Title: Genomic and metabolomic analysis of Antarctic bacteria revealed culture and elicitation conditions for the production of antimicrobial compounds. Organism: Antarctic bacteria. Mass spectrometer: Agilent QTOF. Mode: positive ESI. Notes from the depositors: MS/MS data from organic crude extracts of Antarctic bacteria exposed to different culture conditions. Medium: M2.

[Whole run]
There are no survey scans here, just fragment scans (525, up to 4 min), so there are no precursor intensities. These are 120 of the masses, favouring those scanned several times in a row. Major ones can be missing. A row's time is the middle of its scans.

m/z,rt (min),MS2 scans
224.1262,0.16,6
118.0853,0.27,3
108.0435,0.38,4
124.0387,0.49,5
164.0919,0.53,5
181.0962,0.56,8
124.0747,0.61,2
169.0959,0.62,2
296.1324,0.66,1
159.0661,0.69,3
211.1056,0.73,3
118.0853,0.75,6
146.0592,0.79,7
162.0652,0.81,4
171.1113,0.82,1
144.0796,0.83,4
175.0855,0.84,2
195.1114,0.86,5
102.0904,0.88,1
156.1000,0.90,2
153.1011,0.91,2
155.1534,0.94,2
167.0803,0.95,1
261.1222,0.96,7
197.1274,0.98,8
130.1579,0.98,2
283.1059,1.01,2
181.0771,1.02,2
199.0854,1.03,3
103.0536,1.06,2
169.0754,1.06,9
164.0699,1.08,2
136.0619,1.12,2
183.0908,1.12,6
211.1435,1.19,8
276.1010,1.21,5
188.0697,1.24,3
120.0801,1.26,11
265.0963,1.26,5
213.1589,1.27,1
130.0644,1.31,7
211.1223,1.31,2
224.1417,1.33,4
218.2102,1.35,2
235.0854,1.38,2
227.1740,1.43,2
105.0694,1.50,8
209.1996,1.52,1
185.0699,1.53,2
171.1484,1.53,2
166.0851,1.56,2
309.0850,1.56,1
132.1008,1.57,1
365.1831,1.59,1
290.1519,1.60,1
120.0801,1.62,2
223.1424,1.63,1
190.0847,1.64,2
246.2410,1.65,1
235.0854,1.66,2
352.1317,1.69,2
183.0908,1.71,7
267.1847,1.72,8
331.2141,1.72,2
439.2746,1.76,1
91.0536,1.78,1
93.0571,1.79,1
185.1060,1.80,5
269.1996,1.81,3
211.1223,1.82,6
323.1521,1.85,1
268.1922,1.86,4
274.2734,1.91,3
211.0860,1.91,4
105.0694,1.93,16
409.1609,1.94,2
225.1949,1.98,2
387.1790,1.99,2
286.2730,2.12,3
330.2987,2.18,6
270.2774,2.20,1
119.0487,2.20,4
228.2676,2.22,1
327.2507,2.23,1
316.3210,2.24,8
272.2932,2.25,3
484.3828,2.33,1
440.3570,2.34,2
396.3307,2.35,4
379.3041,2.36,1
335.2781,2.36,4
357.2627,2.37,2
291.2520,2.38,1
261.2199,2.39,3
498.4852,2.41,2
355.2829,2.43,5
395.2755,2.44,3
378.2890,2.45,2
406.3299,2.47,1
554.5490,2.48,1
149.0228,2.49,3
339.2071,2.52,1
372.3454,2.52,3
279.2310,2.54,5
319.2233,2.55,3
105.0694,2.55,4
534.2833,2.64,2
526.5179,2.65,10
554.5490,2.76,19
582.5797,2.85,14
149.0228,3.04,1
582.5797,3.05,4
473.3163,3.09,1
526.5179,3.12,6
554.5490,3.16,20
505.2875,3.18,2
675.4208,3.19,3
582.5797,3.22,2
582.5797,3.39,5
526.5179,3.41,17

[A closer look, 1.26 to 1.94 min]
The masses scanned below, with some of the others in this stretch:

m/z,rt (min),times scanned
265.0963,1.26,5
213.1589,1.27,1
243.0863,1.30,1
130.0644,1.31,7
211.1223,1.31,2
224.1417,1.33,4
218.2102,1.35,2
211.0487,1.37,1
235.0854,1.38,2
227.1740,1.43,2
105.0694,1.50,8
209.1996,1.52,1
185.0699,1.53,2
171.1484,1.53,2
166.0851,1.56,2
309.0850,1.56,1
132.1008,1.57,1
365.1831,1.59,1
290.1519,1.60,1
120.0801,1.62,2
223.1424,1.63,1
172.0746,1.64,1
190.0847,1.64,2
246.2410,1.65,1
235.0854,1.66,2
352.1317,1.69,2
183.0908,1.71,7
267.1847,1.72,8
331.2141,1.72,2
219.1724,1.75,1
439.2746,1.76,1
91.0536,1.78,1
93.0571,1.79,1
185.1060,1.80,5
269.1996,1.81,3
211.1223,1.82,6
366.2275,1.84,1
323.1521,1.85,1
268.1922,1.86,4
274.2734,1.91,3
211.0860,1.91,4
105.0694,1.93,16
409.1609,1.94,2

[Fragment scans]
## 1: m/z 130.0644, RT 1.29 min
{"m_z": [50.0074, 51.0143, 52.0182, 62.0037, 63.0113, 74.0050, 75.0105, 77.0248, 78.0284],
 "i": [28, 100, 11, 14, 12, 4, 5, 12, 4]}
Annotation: Best ion formula, uncertain: C9H8N+. Some main peaks are unassigned, so the spectrum may be mixed.

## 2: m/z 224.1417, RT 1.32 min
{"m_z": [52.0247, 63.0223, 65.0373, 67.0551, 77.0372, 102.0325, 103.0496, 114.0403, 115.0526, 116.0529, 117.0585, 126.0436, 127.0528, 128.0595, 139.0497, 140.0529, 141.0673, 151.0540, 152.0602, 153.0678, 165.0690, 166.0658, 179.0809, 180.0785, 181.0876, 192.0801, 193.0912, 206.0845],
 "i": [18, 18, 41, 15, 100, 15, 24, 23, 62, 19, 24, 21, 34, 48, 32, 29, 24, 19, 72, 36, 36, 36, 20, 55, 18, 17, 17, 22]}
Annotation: Mass differences fit C3H9N to 165.0690. Ranked ion formulas (unconfirmed): C16H18N+ 0.85. If right, neutral C16H17N, [M+H]+. If C16H18N+: fragments: 180.0785 C13H10N+, 166.0658 C12H8N+, 165.0690 C13H9+, 153.0678 C12H9+, 151.0540 C12H7+, 127.0528 C10H7+, 115.0526 C9H7+, 102.0325 C7H4N+, 77.0372 C6H5+, 67.0551 C5H7+, 65.0373 C5H5+, 63.0223 C5H3+.

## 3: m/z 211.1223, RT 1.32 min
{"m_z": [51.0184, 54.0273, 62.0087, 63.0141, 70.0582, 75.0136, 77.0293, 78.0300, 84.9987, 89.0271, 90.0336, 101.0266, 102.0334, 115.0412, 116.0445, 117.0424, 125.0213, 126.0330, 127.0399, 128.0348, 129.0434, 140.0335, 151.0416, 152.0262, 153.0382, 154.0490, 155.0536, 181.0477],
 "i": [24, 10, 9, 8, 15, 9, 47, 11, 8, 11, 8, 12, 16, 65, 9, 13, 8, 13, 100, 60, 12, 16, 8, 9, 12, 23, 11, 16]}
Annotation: Composition C14H15N2+; not identified further. This scan alone may not settle the call. Some main peaks are unassigned, so the spectrum may be mixed.

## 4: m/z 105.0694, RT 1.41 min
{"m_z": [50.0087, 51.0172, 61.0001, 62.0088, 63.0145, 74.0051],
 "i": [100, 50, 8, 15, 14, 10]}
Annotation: Composition C8H9+; not identified further. Some main peaks are unassigned, so the spectrum may be mixed.

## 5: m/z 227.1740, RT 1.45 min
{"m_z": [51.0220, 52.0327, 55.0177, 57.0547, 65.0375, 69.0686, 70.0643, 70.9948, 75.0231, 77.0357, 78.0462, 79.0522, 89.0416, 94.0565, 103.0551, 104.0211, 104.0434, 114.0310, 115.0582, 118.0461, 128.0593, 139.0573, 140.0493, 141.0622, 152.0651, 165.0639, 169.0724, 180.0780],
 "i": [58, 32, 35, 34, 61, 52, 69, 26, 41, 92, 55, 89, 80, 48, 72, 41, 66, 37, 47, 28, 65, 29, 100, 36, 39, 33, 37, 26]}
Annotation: Best ion formula, uncertain: C12H23N2O2+. This scan alone may not settle the call. Some main peaks are unassigned, so the spectrum may be mixed.

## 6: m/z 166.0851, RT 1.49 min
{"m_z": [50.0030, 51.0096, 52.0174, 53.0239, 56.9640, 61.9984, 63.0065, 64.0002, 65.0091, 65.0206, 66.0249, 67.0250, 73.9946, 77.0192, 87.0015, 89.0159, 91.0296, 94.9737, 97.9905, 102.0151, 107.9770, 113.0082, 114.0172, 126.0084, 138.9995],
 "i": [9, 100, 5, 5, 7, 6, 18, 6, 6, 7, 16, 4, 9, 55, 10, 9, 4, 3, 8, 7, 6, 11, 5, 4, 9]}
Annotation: Ion C9H12NO2+, likely [M+H]+ of C9H11NO2; structure open. (p = 0.86).
Annotated peaks:
50.0030 = C3N+
52.0174 = C3H2N+
Ranked candidates for C9H11NO2 [M+H]+:
4-(Dimethylamino)benzoic acid, CN(C)c1ccc(C(=O)O)cc1 (0.16)
Phenylalanine, NC(Cc1ccccc1)C(=O)O (0.11)
Methyl 2-(methylamino)benzoate, CNc1ccccc1C(=O)OC (0.03)
other (0.70)

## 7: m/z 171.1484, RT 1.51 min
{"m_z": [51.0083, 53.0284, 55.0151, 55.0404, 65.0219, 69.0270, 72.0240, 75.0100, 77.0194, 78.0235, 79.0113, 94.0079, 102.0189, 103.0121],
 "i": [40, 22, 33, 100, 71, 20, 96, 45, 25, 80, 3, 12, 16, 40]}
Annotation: Composition C9H19N2O+; not identified further. This scan alone may not settle the call. Some main peaks are unassigned, so the spectrum may be mixed.

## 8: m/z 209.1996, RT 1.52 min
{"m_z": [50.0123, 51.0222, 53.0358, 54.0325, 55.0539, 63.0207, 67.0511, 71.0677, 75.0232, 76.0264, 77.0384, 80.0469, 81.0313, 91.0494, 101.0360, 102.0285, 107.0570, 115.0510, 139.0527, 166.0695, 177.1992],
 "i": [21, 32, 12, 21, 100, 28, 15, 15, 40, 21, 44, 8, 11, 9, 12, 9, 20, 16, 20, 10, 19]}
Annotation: Composition C13H25N2+; not identified further. This scan alone may not settle the call. (p = 0.97).
Annotated peaks:
51.0222 = C4H3+
54.0325 = C3H4N+
55.0539 = C4H7+
77.0384 = C6H5+
Ranked candidates for C13H24N2 [M+H]+:
N,N'-dicyclohexylmethanimidamide, C(=NC1CCCCC1)NC1CCCCC1 (0.11)
other (0.89)

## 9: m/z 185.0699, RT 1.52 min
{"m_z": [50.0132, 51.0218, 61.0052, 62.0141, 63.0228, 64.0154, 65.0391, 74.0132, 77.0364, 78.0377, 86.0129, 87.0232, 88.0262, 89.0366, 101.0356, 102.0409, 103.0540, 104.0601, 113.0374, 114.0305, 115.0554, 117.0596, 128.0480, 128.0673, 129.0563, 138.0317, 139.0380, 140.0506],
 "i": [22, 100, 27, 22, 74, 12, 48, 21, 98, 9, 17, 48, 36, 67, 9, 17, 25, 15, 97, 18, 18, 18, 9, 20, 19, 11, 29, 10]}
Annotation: Ion C11H9N2O+, likely [M+H]+ of C11H8N2O; structure open. (p = 0.87).
Annotated peaks:
51.0218 = C4H3+
63.0228 = C5H3+
65.0391 = C5H5+
103.0540 = C8H7+
113.0374 = C9H5+
115.0554 = C9H7+
128.0480 = C9H6N+
140.0506 = C10H6N+

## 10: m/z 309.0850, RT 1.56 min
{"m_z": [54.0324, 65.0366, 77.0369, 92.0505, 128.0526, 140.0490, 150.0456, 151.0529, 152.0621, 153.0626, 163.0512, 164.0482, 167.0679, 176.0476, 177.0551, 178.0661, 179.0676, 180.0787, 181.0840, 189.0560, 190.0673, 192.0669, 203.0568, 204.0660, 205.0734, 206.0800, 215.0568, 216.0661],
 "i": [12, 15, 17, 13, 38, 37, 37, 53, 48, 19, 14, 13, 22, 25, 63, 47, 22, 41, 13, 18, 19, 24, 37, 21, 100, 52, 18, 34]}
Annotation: Ion C17H13N2O4+, likely [M+H]+ of C17H12N2O4; structure open. (p = 0.94).
Annotated peaks:
54.0324 = C3H4N+
77.0369 = C6H5+
92.0505 = C6H6N+
140.0490 = C10H6N+
151.0529 = C12H7+
163.0512 = C8H7N2O2+
177.0551 = C10H9O3+
178.0661 = C13H8N+
180.0787 = C13H10N+
204.0660 = C11H10NO3+
216.0661 = C12H10NO3+
Ranked candidates for C17H12N2O4 [M+H]+:
Flazin, O=C(O)c1cc2c([nH]c3ccccc32)c(-c2ccc(CO)o2)n1 (0.36)
O=C(O)C(=Cc1c[nH]c2ncccc12)c1ccc2c(c1)OCO2 (0.04)
other (0.60)

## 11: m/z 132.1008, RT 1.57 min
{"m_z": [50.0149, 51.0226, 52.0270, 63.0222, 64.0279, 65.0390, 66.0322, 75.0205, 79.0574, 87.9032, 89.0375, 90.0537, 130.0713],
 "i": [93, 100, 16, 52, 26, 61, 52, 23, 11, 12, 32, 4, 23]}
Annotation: Ion C6H14NO2+, likely [M+H]+ of C6H13NO2; structure open. (p = 0.76).
Annotated peaks:
51.0226 = C4H3+
63.0222 = C5H3+
65.0390 = C5H5+
66.0322 = C4H4N+

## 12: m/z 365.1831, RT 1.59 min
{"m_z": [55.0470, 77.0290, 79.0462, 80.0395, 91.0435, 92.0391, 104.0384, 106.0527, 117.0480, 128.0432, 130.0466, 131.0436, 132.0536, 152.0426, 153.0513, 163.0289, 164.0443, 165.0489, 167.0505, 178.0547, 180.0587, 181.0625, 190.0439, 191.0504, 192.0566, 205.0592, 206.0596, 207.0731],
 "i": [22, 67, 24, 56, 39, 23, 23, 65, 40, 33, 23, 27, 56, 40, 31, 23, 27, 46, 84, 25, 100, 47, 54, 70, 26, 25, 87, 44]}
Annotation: Best ion formula, uncertain: C22H25N2O3+. This scan alone may not settle the call. Some main peaks are unassigned, so the spectrum may be mixed.

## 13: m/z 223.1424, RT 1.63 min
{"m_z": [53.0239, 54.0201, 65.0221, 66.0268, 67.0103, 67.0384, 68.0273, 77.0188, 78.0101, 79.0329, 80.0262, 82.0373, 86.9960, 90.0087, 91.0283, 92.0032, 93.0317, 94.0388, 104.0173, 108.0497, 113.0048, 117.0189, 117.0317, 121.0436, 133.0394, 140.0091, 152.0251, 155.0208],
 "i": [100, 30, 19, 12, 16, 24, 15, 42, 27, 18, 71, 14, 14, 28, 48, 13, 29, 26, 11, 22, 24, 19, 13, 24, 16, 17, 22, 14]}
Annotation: Best ion formula, uncertain: C12H19N2O2+. This scan alone may not settle the call. Some main peaks are unassigned, so the spectrum may be mixed.

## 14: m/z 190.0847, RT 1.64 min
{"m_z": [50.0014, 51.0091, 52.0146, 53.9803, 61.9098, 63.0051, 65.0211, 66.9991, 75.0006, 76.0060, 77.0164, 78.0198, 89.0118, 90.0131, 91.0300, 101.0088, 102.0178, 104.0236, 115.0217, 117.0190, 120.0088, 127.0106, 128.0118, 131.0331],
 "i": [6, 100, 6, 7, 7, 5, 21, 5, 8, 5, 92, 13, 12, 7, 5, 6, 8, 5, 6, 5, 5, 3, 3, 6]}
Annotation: Best ion formula, uncertain: C11H12NO2+. This scan alone may not settle the call. Some main peaks are unassigned, so the spectrum may be mixed.

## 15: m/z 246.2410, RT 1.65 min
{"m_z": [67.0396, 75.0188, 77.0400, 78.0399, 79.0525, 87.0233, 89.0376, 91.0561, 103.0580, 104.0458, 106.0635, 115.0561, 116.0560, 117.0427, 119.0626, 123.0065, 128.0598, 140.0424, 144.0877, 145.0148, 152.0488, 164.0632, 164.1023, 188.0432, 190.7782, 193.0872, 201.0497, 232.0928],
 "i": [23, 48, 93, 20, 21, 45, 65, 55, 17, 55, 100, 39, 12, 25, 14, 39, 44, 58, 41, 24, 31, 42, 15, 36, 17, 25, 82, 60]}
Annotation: Composition C14H32NO2+; not identified further. This scan alone may not settle the call. Some main peaks are unassigned, so the spectrum may be mixed.

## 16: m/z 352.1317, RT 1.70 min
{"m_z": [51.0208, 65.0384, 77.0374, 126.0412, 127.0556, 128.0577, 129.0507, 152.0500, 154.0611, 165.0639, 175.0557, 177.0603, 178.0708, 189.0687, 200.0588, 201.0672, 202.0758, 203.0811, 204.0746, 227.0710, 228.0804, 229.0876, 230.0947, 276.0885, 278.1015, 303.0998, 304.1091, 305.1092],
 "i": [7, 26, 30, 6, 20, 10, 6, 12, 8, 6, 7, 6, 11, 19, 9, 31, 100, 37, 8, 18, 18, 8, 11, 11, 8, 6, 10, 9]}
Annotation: Reads as metal adduct ion. (p = 0.56)

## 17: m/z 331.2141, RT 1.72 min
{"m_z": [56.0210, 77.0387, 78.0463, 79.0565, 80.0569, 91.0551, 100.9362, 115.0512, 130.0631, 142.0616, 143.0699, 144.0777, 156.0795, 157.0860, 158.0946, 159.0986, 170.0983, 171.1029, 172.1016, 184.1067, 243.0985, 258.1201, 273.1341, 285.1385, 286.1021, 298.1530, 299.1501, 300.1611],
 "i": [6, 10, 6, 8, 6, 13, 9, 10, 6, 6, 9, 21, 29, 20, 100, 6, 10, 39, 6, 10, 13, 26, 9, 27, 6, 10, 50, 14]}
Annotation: [M]+ of C23H27N2; best candidate, uncertain: CN1C(=CC2=[N+](C)c3ccccc3C2(C)C)C(C)(C)c2ccccc21.

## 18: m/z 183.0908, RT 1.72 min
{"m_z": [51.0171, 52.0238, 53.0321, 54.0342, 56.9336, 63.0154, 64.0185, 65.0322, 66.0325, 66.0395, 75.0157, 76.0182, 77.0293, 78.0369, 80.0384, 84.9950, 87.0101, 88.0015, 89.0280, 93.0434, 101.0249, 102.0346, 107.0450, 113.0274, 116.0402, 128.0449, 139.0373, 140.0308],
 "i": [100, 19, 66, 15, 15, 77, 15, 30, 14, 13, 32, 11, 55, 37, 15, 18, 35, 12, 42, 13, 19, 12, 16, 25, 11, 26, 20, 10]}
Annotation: Composition C12H11N2+; not identified further. This scan alone may not settle the call. Some main peaks are unassigned, so the spectrum may be mixed.

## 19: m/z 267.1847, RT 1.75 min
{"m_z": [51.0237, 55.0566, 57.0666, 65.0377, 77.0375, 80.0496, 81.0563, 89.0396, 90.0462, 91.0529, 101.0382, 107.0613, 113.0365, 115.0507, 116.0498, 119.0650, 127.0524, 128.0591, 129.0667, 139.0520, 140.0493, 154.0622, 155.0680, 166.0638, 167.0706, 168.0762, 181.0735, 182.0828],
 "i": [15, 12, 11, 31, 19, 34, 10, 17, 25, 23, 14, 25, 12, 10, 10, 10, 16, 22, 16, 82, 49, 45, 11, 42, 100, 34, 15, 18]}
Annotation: Probably not a sample metabolite as such: calcium adduct ion, CaC14H29NO+. (p = 0.55)

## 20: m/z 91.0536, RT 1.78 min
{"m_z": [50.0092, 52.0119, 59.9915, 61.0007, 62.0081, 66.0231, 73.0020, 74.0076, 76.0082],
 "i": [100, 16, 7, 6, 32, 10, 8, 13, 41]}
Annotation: Best ion formula, uncertain: C7H7+. This scan alone may not settle the call. Some main peaks are unassigned, so the spectrum may be mixed.

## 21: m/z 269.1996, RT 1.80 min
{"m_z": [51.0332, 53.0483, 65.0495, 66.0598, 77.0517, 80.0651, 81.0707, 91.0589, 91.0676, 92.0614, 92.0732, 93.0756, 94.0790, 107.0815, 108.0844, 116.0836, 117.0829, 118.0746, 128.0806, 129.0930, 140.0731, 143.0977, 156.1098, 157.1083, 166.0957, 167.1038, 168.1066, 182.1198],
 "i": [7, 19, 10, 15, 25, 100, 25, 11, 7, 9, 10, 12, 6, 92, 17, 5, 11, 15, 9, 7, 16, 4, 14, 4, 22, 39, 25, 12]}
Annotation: Composition C18H25N2+; not identified further. This scan alone may not settle the call. Some main peaks are unassigned, so the spectrum may be mixed.

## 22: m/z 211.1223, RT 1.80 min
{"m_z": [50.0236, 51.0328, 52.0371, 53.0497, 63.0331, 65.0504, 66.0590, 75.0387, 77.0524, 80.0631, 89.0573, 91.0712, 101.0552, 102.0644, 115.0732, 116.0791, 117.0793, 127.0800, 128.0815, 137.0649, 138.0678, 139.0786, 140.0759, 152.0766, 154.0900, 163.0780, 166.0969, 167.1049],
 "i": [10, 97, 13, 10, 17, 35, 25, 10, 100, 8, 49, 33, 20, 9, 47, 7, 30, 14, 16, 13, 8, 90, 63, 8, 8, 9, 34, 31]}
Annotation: Composition C14H15N2+; not identified further. This scan alone may not settle the call. Some main peaks are unassigned, so the spectrum may be mixed.

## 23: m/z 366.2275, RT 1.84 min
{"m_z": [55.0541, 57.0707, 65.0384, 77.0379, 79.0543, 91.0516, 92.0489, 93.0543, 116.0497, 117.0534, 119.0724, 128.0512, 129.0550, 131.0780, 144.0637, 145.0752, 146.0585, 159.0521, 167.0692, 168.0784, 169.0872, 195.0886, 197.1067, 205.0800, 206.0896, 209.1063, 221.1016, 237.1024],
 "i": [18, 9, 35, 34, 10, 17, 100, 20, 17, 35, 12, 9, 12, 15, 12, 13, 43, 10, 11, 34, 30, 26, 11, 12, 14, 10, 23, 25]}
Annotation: Fragments with one fitting formula: 117.0534 C5H9O3+, 116.0497 C8H6N+, 79.0543 C6H7+, 57.0707 C4H9+, 55.0541 C4H7+.

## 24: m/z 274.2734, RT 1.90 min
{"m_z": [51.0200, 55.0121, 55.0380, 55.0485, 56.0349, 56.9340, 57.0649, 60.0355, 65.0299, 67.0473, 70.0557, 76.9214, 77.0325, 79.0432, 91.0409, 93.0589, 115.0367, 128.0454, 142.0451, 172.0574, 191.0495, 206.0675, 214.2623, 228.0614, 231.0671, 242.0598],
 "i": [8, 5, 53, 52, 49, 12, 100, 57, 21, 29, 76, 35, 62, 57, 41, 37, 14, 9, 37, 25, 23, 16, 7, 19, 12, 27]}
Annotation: Best ion formula, uncertain: C16H36NO2+. This scan alone may not settle the call. Some main peaks are unassigned, so the spectrum may be mixed.

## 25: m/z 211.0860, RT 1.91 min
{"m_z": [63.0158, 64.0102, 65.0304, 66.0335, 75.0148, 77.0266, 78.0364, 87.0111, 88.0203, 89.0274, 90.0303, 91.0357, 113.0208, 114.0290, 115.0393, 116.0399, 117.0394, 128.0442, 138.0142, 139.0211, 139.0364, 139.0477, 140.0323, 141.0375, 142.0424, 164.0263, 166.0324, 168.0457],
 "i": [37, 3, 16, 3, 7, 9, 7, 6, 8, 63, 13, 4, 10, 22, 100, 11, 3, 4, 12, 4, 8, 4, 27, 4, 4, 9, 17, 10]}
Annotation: Best ion formula, uncertain: C13H11N2O+. This scan alone may not settle the call. Some main peaks are unassigned, so the spectrum may be mixed.

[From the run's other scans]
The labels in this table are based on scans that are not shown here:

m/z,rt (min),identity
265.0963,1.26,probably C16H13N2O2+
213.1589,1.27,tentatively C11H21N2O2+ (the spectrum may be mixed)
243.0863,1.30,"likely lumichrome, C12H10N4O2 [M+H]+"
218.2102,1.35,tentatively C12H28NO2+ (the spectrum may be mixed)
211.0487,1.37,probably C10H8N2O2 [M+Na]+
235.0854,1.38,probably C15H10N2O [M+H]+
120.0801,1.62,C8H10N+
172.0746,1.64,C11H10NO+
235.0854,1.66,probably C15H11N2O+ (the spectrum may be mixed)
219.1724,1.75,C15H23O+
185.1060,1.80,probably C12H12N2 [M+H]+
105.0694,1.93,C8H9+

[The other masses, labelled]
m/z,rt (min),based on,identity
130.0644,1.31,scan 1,tentatively C9H8N+ (the spectrum may be mixed)
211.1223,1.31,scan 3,probably C14H15N2+ (the spectrum may be mixed)
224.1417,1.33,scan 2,not assigned
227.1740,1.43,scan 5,tentatively C12H23N2O2+ (the spectrum may be mixed)
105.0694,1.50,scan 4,probably C8H9+ (the spectrum may be mixed)
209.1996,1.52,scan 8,probably C13H25N2+
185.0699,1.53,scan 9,probably C11H8N2O [M+H]+
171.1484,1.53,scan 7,probably C9H19N2O+ (the spectrum may be mixed)
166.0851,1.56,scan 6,probably C9H11NO2 [M+H]+
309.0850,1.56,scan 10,probably C17H12N2O4 [M+H]+
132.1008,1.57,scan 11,probably C6H13NO2 [M+H]+
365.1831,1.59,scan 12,tentatively C22H25N2O3+ (the spectrum may be mixed)
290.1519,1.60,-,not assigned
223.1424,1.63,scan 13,tentatively C12H19N2O2+ (the spectrum may be mixed)
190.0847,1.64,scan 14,tentatively C11H12NO2+ (the spectrum may be mixed)
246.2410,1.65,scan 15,probably C14H32NO2+ (the spectrum may be mixed)
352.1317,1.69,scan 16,probably a metal adduct ion
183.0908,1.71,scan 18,probably C12H11N2+ (the spectrum may be mixed)
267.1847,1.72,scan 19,probably a calcium adduct ion
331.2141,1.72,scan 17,"tentatively CN1C(=CC2=[N+](C)c3ccccc3C2(C)C)C(C)(C)c2ccccc21, C23H27N2 [M]+, usually a lab contaminant"
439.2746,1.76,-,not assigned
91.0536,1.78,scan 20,tentatively C7H7+ (the spectrum may be mixed)
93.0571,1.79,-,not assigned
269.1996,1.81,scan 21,probably C18H25N2+ (the spectrum may be mixed)
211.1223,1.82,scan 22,probably C14H15N2+ (the spectrum may be mixed)
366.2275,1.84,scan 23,not assigned
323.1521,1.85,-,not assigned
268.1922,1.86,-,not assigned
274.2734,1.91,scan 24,tentatively C16H36NO2+ (the spectrum may be mixed)
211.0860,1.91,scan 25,tentatively C13H11N2O+ (the spectrum may be mixed)
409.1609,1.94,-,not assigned